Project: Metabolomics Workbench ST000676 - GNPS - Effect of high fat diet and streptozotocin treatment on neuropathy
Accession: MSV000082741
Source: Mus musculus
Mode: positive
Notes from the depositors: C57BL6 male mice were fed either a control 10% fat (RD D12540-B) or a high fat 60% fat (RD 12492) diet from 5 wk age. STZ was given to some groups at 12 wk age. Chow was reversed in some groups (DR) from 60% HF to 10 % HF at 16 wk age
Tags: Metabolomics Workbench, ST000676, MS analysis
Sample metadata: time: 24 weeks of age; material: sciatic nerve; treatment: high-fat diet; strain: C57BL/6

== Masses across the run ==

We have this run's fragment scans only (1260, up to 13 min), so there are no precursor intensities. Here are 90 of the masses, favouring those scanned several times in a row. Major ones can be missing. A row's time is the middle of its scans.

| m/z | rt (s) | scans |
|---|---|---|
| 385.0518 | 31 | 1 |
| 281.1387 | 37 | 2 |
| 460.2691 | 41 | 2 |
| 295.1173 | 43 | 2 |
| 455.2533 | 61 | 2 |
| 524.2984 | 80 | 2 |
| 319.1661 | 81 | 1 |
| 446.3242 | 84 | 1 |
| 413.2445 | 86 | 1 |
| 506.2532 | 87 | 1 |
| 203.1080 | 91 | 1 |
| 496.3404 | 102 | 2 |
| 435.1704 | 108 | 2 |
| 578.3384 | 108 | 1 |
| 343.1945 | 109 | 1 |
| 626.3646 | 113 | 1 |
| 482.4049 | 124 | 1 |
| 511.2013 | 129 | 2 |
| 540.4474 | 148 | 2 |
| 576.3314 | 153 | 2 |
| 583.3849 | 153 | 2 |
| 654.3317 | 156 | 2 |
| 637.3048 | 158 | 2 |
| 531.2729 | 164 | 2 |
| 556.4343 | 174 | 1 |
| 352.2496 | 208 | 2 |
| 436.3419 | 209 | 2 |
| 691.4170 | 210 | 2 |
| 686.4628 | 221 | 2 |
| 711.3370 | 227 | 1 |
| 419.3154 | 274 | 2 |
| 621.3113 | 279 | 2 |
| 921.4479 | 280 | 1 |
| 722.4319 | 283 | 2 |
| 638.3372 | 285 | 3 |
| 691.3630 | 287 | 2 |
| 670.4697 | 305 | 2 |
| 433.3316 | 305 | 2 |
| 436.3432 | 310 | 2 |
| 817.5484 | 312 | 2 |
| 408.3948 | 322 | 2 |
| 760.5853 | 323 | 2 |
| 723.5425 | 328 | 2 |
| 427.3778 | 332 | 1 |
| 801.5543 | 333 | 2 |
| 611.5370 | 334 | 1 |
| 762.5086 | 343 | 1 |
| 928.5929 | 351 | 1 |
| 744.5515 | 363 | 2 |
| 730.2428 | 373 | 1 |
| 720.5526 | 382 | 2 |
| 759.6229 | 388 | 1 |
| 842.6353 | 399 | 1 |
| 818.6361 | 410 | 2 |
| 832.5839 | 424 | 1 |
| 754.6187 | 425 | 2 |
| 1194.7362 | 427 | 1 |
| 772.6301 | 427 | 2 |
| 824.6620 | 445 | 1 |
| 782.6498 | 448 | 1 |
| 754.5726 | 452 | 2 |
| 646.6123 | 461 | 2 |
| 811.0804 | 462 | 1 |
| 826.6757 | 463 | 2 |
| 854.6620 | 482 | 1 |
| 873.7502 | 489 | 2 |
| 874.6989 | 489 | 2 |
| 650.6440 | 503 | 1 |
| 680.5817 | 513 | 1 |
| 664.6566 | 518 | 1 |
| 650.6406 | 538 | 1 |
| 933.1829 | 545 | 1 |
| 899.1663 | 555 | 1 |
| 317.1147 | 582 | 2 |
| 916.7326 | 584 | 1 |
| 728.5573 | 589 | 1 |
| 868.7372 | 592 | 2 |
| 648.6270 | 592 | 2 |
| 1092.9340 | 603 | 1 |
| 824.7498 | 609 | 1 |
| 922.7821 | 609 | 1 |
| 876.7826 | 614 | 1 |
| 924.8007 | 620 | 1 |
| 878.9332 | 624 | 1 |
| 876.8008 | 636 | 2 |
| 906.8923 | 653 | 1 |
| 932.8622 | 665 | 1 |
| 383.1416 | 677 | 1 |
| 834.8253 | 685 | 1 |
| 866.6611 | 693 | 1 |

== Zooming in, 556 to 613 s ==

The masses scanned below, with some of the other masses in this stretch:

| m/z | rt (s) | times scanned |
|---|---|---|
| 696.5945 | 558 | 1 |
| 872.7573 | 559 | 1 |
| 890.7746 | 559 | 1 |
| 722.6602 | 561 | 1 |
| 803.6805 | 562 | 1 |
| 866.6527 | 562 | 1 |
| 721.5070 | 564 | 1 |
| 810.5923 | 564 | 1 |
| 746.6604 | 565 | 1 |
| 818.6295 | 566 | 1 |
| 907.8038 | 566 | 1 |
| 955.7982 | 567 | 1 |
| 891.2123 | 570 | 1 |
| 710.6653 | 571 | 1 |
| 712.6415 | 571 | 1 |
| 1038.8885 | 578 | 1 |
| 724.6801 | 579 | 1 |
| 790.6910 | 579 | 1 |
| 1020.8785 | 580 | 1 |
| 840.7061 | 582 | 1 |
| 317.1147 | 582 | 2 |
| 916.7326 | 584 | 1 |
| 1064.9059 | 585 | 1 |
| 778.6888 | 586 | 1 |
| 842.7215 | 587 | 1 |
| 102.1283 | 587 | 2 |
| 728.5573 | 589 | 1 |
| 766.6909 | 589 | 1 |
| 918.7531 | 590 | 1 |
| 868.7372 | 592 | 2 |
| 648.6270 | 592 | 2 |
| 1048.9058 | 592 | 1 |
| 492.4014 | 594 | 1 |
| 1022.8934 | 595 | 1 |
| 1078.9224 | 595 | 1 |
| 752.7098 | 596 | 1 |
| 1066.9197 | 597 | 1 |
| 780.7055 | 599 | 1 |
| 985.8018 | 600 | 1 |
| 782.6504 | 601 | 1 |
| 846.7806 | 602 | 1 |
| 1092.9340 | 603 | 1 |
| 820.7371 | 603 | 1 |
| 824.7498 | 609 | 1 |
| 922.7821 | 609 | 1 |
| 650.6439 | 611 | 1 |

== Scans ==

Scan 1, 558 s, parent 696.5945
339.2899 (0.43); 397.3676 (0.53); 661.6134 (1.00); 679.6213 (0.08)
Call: Best ion formula, uncertain: C45H78NO4+. A better scan would help confirm this.

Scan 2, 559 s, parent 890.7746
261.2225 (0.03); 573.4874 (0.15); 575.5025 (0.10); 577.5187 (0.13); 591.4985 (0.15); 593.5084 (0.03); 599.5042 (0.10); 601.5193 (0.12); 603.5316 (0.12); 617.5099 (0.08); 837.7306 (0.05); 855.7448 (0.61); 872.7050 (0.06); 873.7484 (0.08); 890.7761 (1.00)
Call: Best ion formula, uncertain: C55H104NO7+.
Peaks: 890.7761: C55H104NO7+ (precursor); 855.7448: C55H99O6+ loss of H2O + NH3; 837.7306: C55H97O5+ loss of 2 H2O + NH3; 601.5193: C39H69O4+; 591.4985: C37H67O5+; 577.5187: C37H69O4+; 575.5025: C37H67O4+; 573.4874: C37H65O4+; 261.2225: C18H29O+

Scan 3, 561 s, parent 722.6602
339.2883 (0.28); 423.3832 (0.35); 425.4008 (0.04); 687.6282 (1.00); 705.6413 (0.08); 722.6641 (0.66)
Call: Ion C45H88NO5+, likely [M+NH4]+ of C45H84O5; structure open. Estimated probability 1.00. Likely class: Glycerolipids.
Peaks: 722.6641: C45H88NO5+ (precursor); 705.6413: C45H85O5+ loss of NH3; 687.6282: C45H83O4+ loss of H2O + NH3; 423.3832: C27H51O3+; 339.2883: C21H39O3+

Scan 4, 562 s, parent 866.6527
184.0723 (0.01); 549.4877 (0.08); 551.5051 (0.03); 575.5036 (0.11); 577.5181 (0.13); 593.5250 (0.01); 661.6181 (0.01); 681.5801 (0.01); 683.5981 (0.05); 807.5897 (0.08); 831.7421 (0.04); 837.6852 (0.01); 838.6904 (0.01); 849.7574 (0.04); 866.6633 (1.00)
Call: Best ion formula, uncertain: C51H89NNaO8+. This ion alone may not settle the call. Estimated probability 0.61.
Peaks: 661.6181: C46H79NO+•; 551.5051: C35H67O4+

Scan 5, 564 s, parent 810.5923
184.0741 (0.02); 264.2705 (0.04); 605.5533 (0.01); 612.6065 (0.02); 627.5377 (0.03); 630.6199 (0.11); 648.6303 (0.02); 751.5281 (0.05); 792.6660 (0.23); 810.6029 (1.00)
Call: Best ion formula, uncertain: C44H86NNaO8P+.

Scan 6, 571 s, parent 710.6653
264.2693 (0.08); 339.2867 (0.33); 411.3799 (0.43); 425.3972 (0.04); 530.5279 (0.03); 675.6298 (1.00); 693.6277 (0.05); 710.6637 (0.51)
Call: Ion C44H88NO5+, likely [M+NH4]+ of C44H84O5; structure open. Estimated probability 0.99. Likely class: Glycerolipids.
Peaks: 710.6637: C44H88NO5+ (precursor); 675.6298: C44H83O4+ loss of H2O + NH3; 264.2693: C18H34N+

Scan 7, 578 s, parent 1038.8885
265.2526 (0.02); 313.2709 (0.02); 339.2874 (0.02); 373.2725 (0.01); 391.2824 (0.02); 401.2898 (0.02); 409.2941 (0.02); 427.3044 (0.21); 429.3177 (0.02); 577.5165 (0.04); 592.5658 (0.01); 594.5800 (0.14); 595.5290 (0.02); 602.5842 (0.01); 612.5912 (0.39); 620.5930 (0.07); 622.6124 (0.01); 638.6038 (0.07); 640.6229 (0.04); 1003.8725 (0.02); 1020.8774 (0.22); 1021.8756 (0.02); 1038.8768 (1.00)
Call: Ion C62H120NO10+, likely [M+H]+ of C62H119NO10; structure open. Estimated probability 0.92. Likely class: Sphingolipids.
Possible structures for C62H119NO10 [M+H]+ (probability): CCCCCCCCCCCCCC=CC(O)C(COC1OC(CO)C(O)C(O)C1OC(=O)CCCCCCCCCCCCCCC)NC(=O)C(O)CCCCCCCCCCCCCCCCCCCC 0.08; CCCCCCCCCCCC=CC(O)C(COC1OC(CO)C(O)C(O)C1OC(=O)CCCCCCCCCCCCCCC)NC(=O)C(O)CCCCCCCCCCCCCCCCCCCCCC 0.05; something else 0.87
Peaks: 1020.8774: C62H118NO9+ loss of H2O; 640.6229: C40H82NO4+; 612.5912: C38H78NO4+; 595.5290: C37H71O5+; 594.5800: C38H76NO3+; 577.5165: C37H69O4+; 429.3177: C31H41O+; 427.3044: C24H43O6+; 409.2941: C24H41O5+; 401.2898: C22H41O6+

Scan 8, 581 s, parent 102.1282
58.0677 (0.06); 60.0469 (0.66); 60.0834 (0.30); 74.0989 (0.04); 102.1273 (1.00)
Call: Best ion formula, uncertain: C6H16N+.

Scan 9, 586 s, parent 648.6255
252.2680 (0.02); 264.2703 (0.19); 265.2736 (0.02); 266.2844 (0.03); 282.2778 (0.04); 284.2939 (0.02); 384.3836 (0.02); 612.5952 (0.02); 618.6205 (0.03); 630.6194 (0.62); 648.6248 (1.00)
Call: Lipid Cer 18:1;O2/24:1 (C42H81NO3, [M+H]+), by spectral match. Class: ceramide.
Peaks: 648.6248: C42H82NO3+ (precursor); 630.6194: C42H80NO2+ loss of H2O; 264.2703: C18H34N+; 252.2680: C17H34N+

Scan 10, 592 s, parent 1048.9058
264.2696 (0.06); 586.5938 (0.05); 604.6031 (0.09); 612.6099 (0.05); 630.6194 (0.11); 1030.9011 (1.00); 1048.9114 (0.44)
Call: Best ion formula, uncertain: C64H122NO9+. Estimated probability 0.89. Likely class: Sphingolipids.
Peaks: 1048.9114: C64H122NO9+ (precursor); 1030.9011: C64H120NO8+ loss of H2O; 630.6194: C42H80NO2+; 612.6099: C42H78NO+; 604.6031: C40H78NO2+; 586.5938: C40H76NO+; 264.2696: C18H34N+

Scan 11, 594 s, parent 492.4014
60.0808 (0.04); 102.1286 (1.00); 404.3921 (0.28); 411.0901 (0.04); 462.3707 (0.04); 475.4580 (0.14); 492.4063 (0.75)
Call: Best ion formula, uncertain: C30H54NO4+. A better scan would help confirm this. Estimated probability 0.76.

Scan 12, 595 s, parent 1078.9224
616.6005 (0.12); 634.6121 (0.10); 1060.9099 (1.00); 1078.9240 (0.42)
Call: Ion C65H124NO10+, likely [M+H]+ of C65H123NO10; structure open. Estimated probability 0.97. Likely class: Sphingolipids.
Possible structures for C65H123NO10 [M+H]+ (probability): CCCCCCC=CCCCCCCCCCC(=O)OC1C(OCC(NC(=O)C(O)CCCCCCCCCCCCCCCCCCCCCC)C(O)C=CCCCCCCCCCCCC)OC(CO)C(O)C1O 0.23; CCCCCCCCC=CCCCCCCCC(=O)OC1C(OCC(NC(=O)C(O)CCCCCCCCCCCCCCCCCCCCC)C(O)C=CCCCCCCCCCCCCC)OC(CO)C(O)C1O (in silico) 0.03; something else 0.74
Peaks: 1078.9240: C65H124NO10+ (precursor); 1060.9099: C65H122NO9+ loss of H2O; 634.6121: C41H80NO3+; 616.6005: C41H78NO2+

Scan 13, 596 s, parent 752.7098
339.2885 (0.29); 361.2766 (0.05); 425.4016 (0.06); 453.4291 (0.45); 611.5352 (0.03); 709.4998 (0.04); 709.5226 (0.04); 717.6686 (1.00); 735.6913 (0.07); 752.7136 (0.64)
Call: Best ion formula, uncertain: C47H94NO5+. A better scan would help confirm this.

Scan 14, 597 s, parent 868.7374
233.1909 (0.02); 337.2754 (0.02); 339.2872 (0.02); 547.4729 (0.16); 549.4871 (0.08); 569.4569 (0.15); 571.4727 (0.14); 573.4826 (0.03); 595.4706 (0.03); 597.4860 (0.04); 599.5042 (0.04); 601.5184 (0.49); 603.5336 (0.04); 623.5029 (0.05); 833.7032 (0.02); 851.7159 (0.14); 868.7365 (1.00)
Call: [M+NH4]+ of TG 52:6, C55H94O6 (rule-based lipid annotation).
Peaks: 868.7365: C55H98NO6+ (precursor); 851.7159: C55H95O6+ loss of NH3; 833.7032: C55H93O5+ loss of H2O + NH3; 623.5029: C41H67O4+; 603.5336: C39H71O4+; 601.5184: C39H69O4+; 599.5042: C39H67O4+; 597.4860: C39H65O4+; 595.4706: C39H63O4+; 571.4727: C37H63O4+; 569.4569: C37H61O4+; 549.4871: C35H65O4+; 547.4729: C35H63O4+; 233.1909: C16H25O+

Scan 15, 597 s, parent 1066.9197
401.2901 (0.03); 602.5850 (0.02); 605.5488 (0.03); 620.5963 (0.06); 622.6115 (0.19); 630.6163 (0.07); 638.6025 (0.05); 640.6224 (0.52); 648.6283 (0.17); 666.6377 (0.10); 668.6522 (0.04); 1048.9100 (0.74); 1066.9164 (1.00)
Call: [M+H]+ of C64H123NO10; a weak lead is CCCCCCCCCCCC=CC(O)C(COC1OC(CO)C(O)C(O)C1OC(=O)CCCCCCCCCCCCCCC)NC(=O)C(O)CCCCCCCCCCCCCCCCCCCCCCCC or something close to it. Estimated probability 0.52. Likely class: Sphingolipids.
Peaks: 1066.9164: C64H124NO10+ (precursor); 1048.9100: C64H122NO9+ loss of H2O; 666.6377: C42H84NO4+; 648.6283: C42H82NO3+; 640.6224: C40H82NO4+; 630.6163: C42H80NO2+; 622.6115: C40H80NO3+; 620.5963: C40H78NO3+; 401.2901: C22H41O6+

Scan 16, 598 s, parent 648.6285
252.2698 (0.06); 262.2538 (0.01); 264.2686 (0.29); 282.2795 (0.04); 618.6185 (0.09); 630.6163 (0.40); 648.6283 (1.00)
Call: ceramide; Cer 18:1;O2/24:1; C42H81NO3; [M+H]+.
Peaks: 648.6283: C42H82NO3+ (precursor); 630.6163: C42H80NO2+ loss of H2O; 618.6185: C41H80NO2+ loss of CH2O; 282.2795: C18H36NO+; 264.2686: C18H34N+; 252.2698: C17H34N+

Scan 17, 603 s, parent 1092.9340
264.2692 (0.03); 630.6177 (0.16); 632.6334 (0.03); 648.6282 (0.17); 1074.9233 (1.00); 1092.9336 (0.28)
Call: Ion C66H126NO10+, likely [M+H]+ of C66H125NO10; structure open. Estimated probability 0.99. Likely class: Sphingolipids.
Possible structures for C66H125NO10 [M+H]+ (probability): CCCCCCC=CCCCCCCCCCC(=O)OC1C(OCC(NC(=O)C(O)CCCCCCCCCCCCCCCCCCCCCC)C(O)C=CCCCCCCCCCCCCC)OC(CO)C(O)C1O 0.15; something else 0.85
Peaks: 1092.9336: C66H126NO10+ (precursor); 1074.9233: C66H124NO9+ loss of H2O; 648.6282: C42H82NO3+; 630.6177: C42H80NO2+

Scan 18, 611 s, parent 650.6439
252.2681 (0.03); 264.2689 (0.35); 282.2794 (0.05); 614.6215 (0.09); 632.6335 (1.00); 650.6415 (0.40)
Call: Fragments are those of a ceramide. Mass fits Cer 18:1;O2/24:0, C42H83NO3, as [M+H]+.
Peaks: 650.6415: C42H84NO3+ (precursor); 632.6335: C42H82NO2+ loss of H2O; 614.6215: C42H80NO+ loss of 2 H2O; 282.2794: C18H36NO+; 264.2689: C18H34N+

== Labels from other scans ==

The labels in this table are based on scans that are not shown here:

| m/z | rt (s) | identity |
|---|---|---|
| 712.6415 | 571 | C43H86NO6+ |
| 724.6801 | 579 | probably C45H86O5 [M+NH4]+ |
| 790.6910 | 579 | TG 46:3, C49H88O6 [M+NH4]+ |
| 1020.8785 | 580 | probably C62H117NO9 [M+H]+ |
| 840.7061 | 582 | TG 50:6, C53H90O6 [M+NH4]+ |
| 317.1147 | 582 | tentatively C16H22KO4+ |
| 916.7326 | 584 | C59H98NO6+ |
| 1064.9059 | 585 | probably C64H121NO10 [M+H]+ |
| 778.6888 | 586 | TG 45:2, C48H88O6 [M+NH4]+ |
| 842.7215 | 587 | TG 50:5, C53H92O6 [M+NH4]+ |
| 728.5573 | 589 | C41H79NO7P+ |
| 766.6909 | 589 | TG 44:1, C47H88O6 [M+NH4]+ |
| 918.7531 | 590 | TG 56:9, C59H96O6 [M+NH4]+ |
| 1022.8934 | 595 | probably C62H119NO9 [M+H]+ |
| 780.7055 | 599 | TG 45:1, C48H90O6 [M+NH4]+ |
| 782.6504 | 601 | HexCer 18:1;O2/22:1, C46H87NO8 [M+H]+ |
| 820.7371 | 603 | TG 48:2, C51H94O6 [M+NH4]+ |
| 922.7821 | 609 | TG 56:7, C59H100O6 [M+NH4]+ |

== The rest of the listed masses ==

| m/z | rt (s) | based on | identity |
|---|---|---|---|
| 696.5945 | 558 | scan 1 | tentatively C45H78NO4+ |
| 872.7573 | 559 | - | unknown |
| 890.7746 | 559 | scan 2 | tentatively C55H104NO7+ |
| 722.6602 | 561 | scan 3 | probably C45H84O5 [M+NH4]+ |
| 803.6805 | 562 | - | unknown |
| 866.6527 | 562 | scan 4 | tentatively C51H89NNaO8+ |
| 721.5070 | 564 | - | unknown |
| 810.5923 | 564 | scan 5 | tentatively C44H86NNaO8P+ |
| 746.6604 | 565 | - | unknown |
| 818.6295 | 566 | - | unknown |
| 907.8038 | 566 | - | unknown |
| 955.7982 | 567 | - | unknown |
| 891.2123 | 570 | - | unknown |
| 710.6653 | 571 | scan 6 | probably C44H84O5 [M+NH4]+ |
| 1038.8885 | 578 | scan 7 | probably C62H119NO10 [M+H]+ |
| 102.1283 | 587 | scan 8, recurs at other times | tentatively C6H16N+ (perhaps background, or a peak's tail) |
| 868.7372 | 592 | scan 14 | TG 52:6, C55H94O6 [M+NH4]+ |
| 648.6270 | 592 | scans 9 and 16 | putatively Cer 18:1;O2/24:1, C42H81NO3 [M+H]+ |
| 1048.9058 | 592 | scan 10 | tentatively C64H122NO9+ |
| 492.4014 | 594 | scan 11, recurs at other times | tentatively C30H54NO4+ (perhaps background, or a peak's tail) |
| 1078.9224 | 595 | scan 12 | probably C65H123NO10 [M+H]+ |
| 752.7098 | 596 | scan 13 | tentatively C47H94NO5+ |
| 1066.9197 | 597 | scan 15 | tentatively CCCCCCCCCCCC=CC(O)C(COC1OC(CO)C(O)C(O)C1OC(=O)CCCCCCCCCCCCCCC)NC(=O)C(O)CCCCCCCCCCCCCCCCCCCCCCCC or an isomer, C64H123NO10 [M+H]+ |
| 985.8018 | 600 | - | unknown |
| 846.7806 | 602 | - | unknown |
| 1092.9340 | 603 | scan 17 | probably C66H125NO10 [M+H]+ |
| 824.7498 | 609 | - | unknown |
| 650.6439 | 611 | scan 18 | Cer 18:1;O2/24:0, C42H83NO3 [M+H]+ |